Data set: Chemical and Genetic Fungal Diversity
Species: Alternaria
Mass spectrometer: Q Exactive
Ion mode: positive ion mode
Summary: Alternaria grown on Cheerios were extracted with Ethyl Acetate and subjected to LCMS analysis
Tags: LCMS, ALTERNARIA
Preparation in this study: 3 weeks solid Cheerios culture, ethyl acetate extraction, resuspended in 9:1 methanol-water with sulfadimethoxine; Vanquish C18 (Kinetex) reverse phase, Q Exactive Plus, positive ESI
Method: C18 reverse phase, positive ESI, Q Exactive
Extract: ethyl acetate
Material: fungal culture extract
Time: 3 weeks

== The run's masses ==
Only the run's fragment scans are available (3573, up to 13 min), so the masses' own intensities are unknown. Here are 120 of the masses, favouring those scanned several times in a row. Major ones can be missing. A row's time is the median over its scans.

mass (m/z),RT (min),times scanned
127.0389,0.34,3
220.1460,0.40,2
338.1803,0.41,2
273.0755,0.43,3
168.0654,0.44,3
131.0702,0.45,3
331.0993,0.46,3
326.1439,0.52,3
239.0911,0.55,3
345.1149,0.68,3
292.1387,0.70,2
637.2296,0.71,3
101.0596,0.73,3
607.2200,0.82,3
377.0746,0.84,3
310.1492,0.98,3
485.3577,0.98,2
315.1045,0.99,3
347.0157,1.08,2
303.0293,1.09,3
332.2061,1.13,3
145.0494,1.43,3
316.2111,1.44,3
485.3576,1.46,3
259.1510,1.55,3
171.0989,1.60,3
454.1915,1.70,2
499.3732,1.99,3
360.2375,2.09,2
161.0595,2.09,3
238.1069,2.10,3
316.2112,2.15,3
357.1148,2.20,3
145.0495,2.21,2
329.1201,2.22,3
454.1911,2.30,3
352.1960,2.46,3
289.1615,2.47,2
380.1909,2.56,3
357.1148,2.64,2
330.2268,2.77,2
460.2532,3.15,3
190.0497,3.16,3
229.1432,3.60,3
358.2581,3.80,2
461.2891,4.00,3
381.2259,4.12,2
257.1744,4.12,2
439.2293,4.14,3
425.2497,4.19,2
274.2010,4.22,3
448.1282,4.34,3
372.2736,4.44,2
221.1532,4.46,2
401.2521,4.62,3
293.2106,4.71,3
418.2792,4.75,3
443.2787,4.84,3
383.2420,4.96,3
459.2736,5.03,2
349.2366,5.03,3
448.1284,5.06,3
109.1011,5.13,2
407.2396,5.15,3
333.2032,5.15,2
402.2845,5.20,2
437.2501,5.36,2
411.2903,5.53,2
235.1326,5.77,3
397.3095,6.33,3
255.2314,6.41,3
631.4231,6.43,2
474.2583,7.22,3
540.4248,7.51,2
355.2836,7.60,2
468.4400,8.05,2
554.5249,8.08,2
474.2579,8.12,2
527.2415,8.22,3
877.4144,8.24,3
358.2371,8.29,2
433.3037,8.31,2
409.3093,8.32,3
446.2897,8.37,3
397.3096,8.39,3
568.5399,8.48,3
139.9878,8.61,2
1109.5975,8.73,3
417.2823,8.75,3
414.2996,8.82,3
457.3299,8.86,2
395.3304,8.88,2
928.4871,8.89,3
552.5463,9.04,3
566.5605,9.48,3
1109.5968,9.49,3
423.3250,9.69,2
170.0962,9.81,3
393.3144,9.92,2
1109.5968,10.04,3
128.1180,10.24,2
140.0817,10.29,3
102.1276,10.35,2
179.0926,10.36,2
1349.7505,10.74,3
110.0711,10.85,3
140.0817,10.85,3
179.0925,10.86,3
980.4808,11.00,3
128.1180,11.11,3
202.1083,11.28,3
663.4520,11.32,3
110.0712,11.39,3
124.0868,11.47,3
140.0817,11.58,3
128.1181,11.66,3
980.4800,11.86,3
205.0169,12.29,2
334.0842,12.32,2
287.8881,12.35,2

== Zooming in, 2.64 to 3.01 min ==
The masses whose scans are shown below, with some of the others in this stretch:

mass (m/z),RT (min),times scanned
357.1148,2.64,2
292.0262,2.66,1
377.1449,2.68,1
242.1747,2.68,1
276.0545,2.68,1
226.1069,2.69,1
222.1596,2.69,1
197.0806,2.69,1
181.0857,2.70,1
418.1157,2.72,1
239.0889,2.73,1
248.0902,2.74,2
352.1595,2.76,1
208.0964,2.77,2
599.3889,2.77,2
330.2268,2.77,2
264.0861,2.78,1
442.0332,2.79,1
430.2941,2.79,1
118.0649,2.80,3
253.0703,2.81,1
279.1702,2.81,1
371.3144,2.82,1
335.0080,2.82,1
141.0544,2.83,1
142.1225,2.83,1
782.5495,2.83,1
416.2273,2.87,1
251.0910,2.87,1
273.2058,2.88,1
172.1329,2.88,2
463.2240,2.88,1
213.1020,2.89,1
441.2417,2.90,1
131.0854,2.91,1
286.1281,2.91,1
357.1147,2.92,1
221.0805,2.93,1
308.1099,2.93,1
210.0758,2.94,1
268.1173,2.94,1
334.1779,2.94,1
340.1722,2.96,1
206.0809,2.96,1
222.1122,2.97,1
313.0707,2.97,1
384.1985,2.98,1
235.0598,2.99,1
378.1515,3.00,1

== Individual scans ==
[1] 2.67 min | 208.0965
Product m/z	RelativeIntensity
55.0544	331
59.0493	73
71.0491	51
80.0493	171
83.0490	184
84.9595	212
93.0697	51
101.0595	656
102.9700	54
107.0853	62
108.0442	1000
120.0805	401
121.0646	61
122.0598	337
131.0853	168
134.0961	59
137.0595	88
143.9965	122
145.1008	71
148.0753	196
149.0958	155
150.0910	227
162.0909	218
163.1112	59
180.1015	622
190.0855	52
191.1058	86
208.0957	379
The ion is C11H14NO3+.

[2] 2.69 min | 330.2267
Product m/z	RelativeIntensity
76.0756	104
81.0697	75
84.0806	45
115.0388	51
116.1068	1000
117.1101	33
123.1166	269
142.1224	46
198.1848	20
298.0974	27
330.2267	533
Likely formula C17H31NO5 ([M+H]+, ion C17H32NO5+).
Ranked candidates for C17H31NO5 [M+H]+: COCCN1C(C)(C)CC(OC(=O)CCCC(=O)O)CC1(C)C (in silico), p=0.09 | COCCN1C(C)(C)CC(OC(=O)CCC(=O)OC)CC1(C)C (in silico), p=0.06 | none of these, p=0.85

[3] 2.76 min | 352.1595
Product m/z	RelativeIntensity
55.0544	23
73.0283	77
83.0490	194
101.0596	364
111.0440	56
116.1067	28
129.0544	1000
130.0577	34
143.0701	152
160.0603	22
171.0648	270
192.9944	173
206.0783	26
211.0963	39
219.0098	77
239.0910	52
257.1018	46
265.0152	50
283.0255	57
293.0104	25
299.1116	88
Assigned ions: 171.0648 C8H11O4+, 129.0544 C6H9O3+, 101.0596 C5H9O2+. Tentative composition C14H26NO9+.

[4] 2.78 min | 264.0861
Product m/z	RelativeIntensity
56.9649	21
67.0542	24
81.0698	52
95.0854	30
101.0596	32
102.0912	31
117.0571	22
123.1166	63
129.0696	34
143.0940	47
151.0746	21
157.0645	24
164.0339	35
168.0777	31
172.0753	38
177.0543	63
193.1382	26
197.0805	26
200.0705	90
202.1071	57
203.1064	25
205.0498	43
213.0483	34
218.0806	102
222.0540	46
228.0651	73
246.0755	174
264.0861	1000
Likely formula C13H13NO5 ([M+H]+, ion C13H14NO5+).
Ranked candidates for C13H13NO5 [M+H]+: CC=CC=Cc1oc2c(c(=O)c1O)C(=O)NC2CO (in silico), p=0.14 | none of these, p=0.86

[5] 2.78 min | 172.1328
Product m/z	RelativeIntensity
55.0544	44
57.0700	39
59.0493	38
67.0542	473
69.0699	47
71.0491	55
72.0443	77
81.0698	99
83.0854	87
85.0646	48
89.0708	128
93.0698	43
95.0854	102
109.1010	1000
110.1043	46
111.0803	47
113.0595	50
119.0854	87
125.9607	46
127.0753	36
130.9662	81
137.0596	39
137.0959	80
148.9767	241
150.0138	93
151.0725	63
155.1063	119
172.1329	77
Likely formula C9H14O2 ([M+NH4]+, ion C9H18NO2+).

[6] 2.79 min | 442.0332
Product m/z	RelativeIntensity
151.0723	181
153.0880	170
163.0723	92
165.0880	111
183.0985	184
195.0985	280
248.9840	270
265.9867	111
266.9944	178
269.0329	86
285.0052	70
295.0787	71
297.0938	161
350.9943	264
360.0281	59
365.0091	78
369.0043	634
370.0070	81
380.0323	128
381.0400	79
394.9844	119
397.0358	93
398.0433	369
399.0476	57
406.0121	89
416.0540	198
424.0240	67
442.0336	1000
Reads as iron adduct ion (FeC17H21NO7Cl+).

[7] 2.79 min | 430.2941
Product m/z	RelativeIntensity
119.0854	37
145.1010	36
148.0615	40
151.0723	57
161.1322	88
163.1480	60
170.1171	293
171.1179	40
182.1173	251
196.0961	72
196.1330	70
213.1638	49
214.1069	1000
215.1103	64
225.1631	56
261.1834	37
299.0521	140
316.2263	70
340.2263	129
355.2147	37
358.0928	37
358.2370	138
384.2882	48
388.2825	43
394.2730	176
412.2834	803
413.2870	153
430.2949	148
Assigned ions: 412.2834 C26H38NO3+, 214.1069 C10H16NO4+. C26H39NO4, [M+H]+, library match (level 2). SMILES C1=CC2CC(C)CC(C)C2C(C(=O)c2c(O)c(C(C)CC)n(C)c2O)C1C1(C)OC1C

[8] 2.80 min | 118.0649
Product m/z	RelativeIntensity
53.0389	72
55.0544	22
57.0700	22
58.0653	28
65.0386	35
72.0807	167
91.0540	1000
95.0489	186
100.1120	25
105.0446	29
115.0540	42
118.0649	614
Assigned ions: 91.0540 C7H7+, 53.0389 C4H5+. The ion is C8H8N+.

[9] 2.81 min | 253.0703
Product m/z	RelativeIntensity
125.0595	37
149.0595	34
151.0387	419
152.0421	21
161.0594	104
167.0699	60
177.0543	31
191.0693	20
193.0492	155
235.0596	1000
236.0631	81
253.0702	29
Fragment formulas: 235.0596 C12H11O5+, 193.0492 C10H9O4+, 167.0699 C9H11O3+, 161.0594 C10H9O2+, 151.0387 C8H7O3+. Likely formula C12H12O6 ([M+H]+, ion C12H13O6+).
Ranked candidates for C12H12O6 [M+H]+: Cc1cc(O)cc2c1C(=O)CC(O)(CC(=O)O)O2 (in silico), p=0.10 | 5-(2,4-dihydroxy-6-methylphenyl)-3,5-dioxopentanoic acid, Cc1cc(O)cc(O)c1C(=O)CC(=O)CC(=O)O, p=0.06 | CC1(O)CC(=O)c2c(CC(=O)O)cc(O)cc2O1 (in silico), p=0.06 | none of these, p=0.78

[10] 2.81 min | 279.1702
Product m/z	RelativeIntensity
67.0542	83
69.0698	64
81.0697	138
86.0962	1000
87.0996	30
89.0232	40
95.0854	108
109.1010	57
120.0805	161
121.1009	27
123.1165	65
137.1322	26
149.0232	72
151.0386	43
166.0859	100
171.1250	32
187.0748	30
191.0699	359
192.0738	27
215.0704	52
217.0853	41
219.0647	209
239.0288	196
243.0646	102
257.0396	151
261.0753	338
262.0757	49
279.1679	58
Likely formula C15H22N2O3 ([M+H]+, ion C15H23N2O3+). Class: Carboxylic acids and derivatives.

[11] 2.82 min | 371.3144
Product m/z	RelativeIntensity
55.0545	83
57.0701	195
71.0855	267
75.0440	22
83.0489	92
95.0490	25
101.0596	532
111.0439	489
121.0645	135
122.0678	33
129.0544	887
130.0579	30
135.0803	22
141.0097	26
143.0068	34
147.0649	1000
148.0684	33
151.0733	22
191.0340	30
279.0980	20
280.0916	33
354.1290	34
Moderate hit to Di(2-ethylhexyl) adipate, CCCCC(CC)COC(=O)CCCCC(=O)OCC(CC)CCCC; C22H42O4 as [M+H]+. The formula is firmer than the structure.

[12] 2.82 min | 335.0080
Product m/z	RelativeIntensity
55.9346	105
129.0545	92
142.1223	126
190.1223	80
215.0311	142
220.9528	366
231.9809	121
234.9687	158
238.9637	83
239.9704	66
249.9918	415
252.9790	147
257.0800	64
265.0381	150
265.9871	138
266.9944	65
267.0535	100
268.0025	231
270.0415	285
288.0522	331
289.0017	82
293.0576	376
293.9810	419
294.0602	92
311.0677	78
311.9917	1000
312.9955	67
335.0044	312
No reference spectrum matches. No confident formula. Fragments with one fitting formula: 129.0545 C6H9O3+.

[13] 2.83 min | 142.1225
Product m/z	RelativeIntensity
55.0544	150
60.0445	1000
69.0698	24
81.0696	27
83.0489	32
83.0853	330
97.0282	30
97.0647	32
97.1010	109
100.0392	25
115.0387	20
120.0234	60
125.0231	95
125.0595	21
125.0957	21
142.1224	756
Likely formula C8H15NO ([M+H]+, ion C8H16NO+).
Ranked candidates for C8H15NO [M+H]+: N-Cyclohexylacetamide, CC(=O)NC1CCCCC1, p=0.47 | none of these, p=0.53

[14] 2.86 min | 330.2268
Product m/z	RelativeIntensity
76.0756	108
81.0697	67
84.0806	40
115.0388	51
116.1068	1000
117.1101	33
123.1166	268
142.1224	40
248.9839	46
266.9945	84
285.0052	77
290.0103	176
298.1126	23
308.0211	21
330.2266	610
Peaks explained: 123.1166 C9H15+, 116.1068 C6H14NO+, 81.0697 C6H9+, 76.0756 C3H10NO+. Likely formula C17H31NO5 ([M+H]+, ion C17H32NO5+).
Ranked candidates for C17H31NO5 [M+H]+: COCCN1C(C)(C)CC(OC(=O)CCCC(=O)O)CC1(C)C (in silico), p=0.09 | COCCN1C(C)(C)CC(OC(=O)CCC(=O)OC)CC1(C)C (in silico), p=0.06 | none of these, p=0.85

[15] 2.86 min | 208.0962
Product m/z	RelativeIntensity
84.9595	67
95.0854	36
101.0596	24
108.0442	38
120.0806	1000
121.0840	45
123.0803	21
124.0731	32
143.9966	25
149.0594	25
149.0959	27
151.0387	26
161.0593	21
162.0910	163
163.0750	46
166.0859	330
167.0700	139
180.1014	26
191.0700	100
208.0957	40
Assigned product ions: 167.0700 C9H11O3+, 166.0859 C9H12NO2+, 162.0910 C10H12NO+, 120.0806 C8H10N+. The ion is C11H14NO3+.

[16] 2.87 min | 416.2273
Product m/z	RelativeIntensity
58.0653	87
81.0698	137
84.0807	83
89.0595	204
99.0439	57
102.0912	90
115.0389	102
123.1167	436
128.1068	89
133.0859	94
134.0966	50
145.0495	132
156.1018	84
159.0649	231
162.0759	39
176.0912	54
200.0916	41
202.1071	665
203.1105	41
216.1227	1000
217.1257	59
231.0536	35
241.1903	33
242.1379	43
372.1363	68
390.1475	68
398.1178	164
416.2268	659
Assigned product ions: 216.1227 C10H18NO4+, 202.1071 C9H16NO4+, 123.1167 C9H15+. Likely formula C20H33NO8 ([M+H]+, ion C20H34NO8+).

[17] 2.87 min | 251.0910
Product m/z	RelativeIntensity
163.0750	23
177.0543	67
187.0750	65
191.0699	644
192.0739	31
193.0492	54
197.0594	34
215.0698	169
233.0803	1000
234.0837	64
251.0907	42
Fragment formulas: 233.0803 C13H13O4+, 215.0698 C13H11O3+, 191.0699 C11H11O3+, 177.0543 C10H9O3+. Likely formula C13H14O5 ([M+H]+, ion C13H15O5+).
Ranked candidates for C13H14O5 [M+H]+: Citrinin, CC1=C2C(=COC(C)C2C)C(=O)C(C(=O)O)=C1O, p=0.47 | Pleosporalin I, CC(=O)CC1CC(=O)c2c(O)cc(O)cc2C1O, p=0.09 | CC(=O)CC1(O)CC(=O)c2c(O)cc(O)cc2C1, p=0.06 | CC(=O)C1c2cc(O)cc(O)c2C(=O)CC1(C)O, p=0.04 | none of these, p=0.34

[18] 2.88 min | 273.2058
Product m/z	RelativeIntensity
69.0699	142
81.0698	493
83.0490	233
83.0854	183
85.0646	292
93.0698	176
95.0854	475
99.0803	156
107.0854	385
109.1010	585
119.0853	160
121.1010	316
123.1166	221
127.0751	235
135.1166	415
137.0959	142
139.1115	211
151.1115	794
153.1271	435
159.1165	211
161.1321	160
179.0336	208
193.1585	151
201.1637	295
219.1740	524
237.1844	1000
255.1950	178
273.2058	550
Likely formula C15H28O4 ([M+H]+, ion C15H29O4+).

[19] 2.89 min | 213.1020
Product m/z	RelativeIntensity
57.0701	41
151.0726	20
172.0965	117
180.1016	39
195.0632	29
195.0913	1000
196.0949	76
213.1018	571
Likely formula C13H12N2O ([M+H]+, ion C13H13N2O+).
Ranked candidates for C13H12N2O [M+H]+: Cordysinin C, CC(O)c1nccc2c1[nH]c1ccccc12, p=0.16 | 2-(9H-beta-Carbolin-1-yl)ethanol, OCCc1nccc2c1[nH]c1ccccc12, p=0.10 | none of these, p=0.74

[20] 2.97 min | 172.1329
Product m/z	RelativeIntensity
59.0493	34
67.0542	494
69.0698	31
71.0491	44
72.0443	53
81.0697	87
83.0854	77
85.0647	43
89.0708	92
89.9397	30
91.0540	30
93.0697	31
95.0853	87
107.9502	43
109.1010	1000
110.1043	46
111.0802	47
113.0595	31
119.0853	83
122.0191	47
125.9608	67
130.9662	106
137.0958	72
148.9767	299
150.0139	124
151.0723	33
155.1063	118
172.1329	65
Likely formula C9H14O2 ([M+NH4]+, ion C9H18NO2+).

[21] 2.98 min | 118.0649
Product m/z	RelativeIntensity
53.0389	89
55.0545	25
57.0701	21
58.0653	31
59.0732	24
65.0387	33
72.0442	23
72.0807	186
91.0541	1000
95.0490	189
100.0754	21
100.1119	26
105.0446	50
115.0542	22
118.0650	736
The ion is C8H8N+. May be an in-source fragment.

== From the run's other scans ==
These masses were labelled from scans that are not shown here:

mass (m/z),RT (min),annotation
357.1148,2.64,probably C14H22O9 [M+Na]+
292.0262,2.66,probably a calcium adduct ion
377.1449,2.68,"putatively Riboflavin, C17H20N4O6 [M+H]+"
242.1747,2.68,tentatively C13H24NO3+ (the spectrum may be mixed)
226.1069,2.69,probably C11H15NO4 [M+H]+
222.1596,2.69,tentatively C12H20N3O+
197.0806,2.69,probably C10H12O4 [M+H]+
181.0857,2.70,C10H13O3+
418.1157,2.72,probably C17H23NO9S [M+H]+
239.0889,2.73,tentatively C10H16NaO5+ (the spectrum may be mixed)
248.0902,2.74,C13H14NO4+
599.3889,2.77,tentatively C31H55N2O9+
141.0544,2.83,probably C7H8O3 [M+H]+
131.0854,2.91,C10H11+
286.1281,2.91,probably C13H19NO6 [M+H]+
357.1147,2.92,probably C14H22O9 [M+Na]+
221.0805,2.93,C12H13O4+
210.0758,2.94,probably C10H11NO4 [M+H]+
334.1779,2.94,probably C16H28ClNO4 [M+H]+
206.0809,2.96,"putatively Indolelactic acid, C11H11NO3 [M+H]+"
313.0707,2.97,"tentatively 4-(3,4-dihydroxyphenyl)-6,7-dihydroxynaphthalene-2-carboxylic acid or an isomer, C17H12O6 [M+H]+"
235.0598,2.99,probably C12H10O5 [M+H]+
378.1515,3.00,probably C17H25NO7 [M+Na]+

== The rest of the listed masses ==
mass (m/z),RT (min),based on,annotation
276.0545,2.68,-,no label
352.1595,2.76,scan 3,tentatively C14H26NO9+
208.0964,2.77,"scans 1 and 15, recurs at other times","C11H14NO3+ (perhaps background, or a peak's tail)"
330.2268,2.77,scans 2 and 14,probably C17H31NO5 [M+H]+
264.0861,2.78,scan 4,probably C13H13NO5 [M+H]+
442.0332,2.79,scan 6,probably an iron adduct ion
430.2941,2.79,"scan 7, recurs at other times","putatively CCC(C)c1c(O)c(C(=O)C2C3C(C)CC(C)CC3C=CC2C2(C)OC2C)c(O)n1C, C26H39NO4 [M+H]+ (perhaps background, or a peak's tail)"
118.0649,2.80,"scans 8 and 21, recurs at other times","C8H8N+ (perhaps background, or a peak's tail)"
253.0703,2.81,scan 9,probably C12H12O6 [M+H]+
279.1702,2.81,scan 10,probably C15H22N2O3 [M+H]+
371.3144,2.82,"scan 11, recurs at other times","tentatively Di(2-ethylhexyl) adipate or an isomer, C22H42O4 [M+H]+, usually a lab contaminant (perhaps background, or a peak's tail)"
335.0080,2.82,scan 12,no label
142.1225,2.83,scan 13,probably C8H15NO [M+H]+
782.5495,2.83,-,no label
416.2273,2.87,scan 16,probably C20H33NO8 [M+H]+
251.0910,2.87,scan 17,probably C13H14O5 [M+H]+
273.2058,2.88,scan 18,probably C15H28O4 [M+H]+
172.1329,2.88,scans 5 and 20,probably C9H14O2 [M+NH4]+
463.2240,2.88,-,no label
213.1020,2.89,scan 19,probably C13H12N2O [M+H]+
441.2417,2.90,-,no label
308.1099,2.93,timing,probably [M+Na]+ of the molecule that gives 286.1281 (C13H19NO6)
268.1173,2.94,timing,probably [M+H-H2O]+ of the molecule that gives 286.1281 (C13H19NO6)
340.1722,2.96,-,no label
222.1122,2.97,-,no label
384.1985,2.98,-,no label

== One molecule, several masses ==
- At 2.91 min, 3 masses probably come from one molecule, C13H19NO6: 286.1281 [M+H]+, 308.1099 [M+Na]+ and 268.1173 [M+H-H2O]+.